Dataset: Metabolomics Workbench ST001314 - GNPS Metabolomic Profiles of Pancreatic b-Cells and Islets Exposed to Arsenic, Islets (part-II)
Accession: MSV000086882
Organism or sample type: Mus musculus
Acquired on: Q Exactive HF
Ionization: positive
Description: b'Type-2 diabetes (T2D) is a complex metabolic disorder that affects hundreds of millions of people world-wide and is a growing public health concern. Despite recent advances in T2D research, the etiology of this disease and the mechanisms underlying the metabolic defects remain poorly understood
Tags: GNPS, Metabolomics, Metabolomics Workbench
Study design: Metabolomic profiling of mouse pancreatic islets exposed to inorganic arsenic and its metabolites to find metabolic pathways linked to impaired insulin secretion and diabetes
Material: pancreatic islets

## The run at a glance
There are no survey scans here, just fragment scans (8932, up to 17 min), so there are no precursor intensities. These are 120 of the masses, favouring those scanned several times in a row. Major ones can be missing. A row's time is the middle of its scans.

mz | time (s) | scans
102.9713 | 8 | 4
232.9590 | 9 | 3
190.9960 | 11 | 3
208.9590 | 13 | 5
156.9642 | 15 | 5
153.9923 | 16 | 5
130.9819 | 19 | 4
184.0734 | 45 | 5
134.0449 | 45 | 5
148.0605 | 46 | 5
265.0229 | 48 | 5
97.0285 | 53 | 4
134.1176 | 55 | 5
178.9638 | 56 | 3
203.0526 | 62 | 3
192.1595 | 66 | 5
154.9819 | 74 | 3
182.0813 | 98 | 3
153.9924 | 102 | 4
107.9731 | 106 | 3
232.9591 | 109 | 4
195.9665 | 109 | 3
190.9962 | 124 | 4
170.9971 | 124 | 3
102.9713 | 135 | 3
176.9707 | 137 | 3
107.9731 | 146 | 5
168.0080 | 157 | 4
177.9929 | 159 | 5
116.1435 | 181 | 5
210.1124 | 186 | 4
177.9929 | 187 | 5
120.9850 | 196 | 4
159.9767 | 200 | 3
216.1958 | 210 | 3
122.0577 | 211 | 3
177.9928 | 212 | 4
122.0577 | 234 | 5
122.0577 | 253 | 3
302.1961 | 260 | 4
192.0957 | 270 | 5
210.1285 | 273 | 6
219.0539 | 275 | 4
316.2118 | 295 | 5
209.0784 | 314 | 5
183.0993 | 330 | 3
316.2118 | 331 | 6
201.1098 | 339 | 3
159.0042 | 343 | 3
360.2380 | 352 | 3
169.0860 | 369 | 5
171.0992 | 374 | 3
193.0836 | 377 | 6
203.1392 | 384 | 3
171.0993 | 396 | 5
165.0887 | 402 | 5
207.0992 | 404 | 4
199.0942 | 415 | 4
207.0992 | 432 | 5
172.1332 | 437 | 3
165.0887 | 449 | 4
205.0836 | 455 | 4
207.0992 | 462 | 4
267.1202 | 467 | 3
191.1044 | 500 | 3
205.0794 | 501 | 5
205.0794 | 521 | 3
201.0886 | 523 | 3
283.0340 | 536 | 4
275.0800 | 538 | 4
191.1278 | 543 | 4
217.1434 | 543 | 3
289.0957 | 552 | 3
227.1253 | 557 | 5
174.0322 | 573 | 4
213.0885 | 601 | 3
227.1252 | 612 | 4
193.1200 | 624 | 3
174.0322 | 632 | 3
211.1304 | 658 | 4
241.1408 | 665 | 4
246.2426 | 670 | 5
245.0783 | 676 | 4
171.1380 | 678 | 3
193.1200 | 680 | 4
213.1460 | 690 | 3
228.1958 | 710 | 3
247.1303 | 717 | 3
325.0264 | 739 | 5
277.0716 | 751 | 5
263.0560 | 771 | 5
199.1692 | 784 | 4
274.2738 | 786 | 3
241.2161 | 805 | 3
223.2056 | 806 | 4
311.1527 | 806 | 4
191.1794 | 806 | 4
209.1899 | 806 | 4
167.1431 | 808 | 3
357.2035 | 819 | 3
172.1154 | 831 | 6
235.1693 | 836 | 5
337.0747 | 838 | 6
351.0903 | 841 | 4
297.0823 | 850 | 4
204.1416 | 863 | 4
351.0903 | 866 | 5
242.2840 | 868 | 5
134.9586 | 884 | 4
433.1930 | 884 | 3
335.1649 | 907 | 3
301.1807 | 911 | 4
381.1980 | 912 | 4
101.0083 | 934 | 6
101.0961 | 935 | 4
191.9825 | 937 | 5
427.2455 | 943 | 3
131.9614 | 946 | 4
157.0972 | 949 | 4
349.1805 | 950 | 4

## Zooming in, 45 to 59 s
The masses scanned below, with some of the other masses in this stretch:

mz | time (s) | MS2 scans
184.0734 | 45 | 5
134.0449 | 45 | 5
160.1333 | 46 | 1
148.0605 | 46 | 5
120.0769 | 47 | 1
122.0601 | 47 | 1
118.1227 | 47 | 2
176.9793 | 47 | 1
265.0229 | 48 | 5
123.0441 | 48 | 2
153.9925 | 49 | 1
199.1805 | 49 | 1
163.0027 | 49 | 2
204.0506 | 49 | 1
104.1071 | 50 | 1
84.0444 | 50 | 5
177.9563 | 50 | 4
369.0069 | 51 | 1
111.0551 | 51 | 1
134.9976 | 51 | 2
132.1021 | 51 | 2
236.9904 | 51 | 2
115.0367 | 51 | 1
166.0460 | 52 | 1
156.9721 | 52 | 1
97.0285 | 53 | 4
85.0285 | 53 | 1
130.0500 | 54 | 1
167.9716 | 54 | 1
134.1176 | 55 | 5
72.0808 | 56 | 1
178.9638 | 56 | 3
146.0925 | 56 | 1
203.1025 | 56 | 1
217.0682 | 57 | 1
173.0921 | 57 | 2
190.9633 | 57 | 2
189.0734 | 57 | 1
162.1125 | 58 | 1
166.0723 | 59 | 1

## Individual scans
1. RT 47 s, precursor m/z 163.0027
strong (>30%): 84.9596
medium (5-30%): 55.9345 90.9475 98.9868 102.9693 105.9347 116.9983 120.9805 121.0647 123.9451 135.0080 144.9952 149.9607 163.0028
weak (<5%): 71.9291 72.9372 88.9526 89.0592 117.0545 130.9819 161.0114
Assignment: Likely inorganic or metal-containing ion.

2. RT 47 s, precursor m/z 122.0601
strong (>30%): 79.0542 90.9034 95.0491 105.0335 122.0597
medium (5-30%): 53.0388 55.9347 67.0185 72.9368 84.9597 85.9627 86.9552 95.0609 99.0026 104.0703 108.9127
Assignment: Composition C7H8NO+; not identified further. Likely class: Benzene and substituted derivatives.
Fragment ions:
- 53.0388 C4H5+ (loss of C3H3NO)
- 67.0185 C4H3O+ (loss of C3H5N)
- 79.0542 C6H7+ (loss of HNCO)
- 95.0491 C6H7O+ (loss of HCN)
- 105.0335 C7H5O+ (loss of NH3)
- 122.0597 C7H8NO+ precursor

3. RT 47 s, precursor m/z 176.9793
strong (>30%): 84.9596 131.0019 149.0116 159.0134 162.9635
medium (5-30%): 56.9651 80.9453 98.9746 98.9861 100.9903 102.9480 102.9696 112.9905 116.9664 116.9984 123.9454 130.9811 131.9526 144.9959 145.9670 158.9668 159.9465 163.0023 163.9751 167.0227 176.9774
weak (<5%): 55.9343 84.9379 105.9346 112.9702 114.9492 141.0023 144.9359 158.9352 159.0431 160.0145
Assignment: Likely inorganic or metal-containing ion.

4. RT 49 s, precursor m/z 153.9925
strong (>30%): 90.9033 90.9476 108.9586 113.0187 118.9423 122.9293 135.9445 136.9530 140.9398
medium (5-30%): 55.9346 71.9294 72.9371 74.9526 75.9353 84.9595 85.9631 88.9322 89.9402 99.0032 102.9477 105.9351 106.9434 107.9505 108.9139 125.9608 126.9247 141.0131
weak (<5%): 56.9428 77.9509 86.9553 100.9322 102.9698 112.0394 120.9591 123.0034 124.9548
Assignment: Likely inorganic or metal-containing ion.

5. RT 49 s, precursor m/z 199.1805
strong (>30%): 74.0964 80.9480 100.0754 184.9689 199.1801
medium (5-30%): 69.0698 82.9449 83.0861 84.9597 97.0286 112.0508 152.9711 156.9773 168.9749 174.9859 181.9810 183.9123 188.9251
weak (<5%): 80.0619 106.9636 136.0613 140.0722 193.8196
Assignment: Best ion formula, uncertain: C11H23N2O+. A better scan would help confirm this.

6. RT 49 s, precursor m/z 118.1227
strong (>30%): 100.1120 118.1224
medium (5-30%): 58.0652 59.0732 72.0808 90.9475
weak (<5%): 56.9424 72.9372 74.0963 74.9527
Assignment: Likely N,N-Diethylethanolamine, CCN(CC)CCO (C6H15NO, [M+H]+). Likely class: Organonitrogen compounds.
Fragment ions:
- 58.0652 C3H8N+ (loss of C3H8O)
- 72.0808 C4H10N+ (loss of C2H6O)
- 74.0963 C4H12N+ (loss of C2H4O)
- 100.1120 C6H14N+ (loss of H2O)
- 118.1224 C6H16NO+ precursor
Candidates for C6H15NO [M+H]+, with the chance of each:
- N,N-Diethylethanolamine, CCN(CC)CCO (83%)
- other (17%)

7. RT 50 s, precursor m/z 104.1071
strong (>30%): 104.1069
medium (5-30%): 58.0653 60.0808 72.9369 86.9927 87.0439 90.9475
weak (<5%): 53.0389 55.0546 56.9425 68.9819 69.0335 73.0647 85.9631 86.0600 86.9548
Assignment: Tentatively Choline, C[N+](C)(C)CCO (C5H14NO, [M]+).

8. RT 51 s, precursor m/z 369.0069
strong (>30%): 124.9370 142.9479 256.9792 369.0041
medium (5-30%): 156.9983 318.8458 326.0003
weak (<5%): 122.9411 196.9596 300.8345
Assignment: Likely inorganic or metal-containing ion.

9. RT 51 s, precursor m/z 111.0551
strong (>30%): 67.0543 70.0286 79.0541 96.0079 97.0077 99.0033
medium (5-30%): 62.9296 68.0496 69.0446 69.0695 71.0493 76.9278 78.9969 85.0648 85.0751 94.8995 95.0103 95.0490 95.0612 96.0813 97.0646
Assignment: Composition C5H7N2O+; not identified further. A better scan would help confirm this. Some main peaks are unassigned, so the spectrum may be mixed.

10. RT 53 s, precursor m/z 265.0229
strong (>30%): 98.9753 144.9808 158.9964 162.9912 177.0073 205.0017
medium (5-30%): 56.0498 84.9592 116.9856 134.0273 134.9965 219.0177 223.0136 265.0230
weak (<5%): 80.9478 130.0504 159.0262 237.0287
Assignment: Reads as calcium adduct ion (CaC7H13O8+).

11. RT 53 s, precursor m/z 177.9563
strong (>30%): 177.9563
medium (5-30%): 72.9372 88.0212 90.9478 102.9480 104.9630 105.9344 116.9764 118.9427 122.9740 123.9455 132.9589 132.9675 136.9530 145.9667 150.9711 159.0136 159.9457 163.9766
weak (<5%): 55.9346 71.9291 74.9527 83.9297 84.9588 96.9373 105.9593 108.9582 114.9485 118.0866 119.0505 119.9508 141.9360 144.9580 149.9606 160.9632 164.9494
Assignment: Likely inorganic or metal-containing ion.

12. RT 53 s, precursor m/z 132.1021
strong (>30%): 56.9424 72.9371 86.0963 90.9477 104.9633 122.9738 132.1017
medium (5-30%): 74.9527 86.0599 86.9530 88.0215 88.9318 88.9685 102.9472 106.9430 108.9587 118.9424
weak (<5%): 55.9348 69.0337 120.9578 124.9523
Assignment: Composition C6H14NO2+; not identified further. Some main peaks are unassigned, so the spectrum may be mixed.

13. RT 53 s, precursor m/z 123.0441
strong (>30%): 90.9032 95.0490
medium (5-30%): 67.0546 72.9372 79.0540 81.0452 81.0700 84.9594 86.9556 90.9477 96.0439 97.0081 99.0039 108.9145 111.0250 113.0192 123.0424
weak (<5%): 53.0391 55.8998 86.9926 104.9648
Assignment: C7H7O2+; most likely C7H6O2 as [M+H]+. No structure assigned.

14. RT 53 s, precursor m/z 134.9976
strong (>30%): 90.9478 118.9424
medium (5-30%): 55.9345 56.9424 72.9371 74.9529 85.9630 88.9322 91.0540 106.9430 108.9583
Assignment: Likely inorganic or metal-containing ion.

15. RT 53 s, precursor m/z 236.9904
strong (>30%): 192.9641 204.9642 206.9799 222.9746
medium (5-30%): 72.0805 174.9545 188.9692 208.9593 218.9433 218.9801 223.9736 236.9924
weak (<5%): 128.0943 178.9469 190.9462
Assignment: Likely inorganic or metal-containing ion.

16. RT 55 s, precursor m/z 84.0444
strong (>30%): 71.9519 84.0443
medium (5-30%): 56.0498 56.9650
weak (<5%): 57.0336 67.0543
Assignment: Composition C4H6NO+; not identified further. Another ion of the same compound would help confirm this.

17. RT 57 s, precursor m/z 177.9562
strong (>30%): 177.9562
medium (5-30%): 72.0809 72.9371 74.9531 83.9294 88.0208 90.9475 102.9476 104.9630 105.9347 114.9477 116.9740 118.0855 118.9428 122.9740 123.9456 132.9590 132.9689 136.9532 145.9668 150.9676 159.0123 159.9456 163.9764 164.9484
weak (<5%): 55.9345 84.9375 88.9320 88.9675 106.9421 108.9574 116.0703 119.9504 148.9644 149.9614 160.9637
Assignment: Likely inorganic or metal-containing ion.

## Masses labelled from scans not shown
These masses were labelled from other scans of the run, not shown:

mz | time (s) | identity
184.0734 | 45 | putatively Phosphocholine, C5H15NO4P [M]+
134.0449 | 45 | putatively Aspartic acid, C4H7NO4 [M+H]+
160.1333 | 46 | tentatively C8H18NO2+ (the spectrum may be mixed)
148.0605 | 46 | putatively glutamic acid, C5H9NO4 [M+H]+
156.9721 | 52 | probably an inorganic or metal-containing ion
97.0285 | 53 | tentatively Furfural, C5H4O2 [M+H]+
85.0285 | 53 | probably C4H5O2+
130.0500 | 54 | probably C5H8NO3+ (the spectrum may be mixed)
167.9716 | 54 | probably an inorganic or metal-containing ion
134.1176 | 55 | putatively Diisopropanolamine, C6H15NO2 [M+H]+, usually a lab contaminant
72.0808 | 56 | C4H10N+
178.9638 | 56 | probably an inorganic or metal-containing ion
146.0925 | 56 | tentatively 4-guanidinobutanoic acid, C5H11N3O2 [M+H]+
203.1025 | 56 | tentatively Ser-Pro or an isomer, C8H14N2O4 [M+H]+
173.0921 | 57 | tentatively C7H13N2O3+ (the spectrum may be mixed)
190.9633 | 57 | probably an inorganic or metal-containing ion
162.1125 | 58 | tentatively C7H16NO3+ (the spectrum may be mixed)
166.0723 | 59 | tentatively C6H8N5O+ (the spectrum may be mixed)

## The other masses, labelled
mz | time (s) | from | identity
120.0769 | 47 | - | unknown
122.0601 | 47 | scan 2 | C7H8NO+
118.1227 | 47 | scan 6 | likely N,N-Diethylethanolamine, C6H15NO [M+H]+, usually a lab contaminant
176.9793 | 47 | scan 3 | probably an inorganic or metal-containing ion
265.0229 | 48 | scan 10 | probably a calcium adduct ion
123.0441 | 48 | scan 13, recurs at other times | probably C7H6O2 [M+H]+ (perhaps background, or a peak's tail)
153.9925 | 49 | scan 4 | probably an inorganic or metal-containing ion
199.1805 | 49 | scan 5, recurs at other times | tentatively C11H23N2O+ (perhaps background, or a peak's tail)
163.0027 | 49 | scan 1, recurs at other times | probably an inorganic or metal-containing ion (perhaps background, or a peak's tail)
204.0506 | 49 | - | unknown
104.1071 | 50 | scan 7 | tentatively Choline, C5H14NO [M]+
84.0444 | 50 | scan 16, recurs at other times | probably C4H6NO+ (perhaps background, or a peak's tail)
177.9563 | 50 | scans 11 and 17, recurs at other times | probably an inorganic or metal-containing ion (perhaps background, or a peak's tail)
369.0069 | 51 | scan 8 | probably an inorganic or metal-containing ion
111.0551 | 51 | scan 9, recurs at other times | probably C5H7N2O+ (the spectrum may be mixed) (perhaps background, or a peak's tail)
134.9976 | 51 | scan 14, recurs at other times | probably an inorganic or metal-containing ion (perhaps background, or a peak's tail)
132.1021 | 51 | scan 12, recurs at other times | probably C6H14NO2+ (the spectrum may be mixed) (perhaps background, or a peak's tail)
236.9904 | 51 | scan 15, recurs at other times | probably an inorganic or metal-containing ion (perhaps background, or a peak's tail)
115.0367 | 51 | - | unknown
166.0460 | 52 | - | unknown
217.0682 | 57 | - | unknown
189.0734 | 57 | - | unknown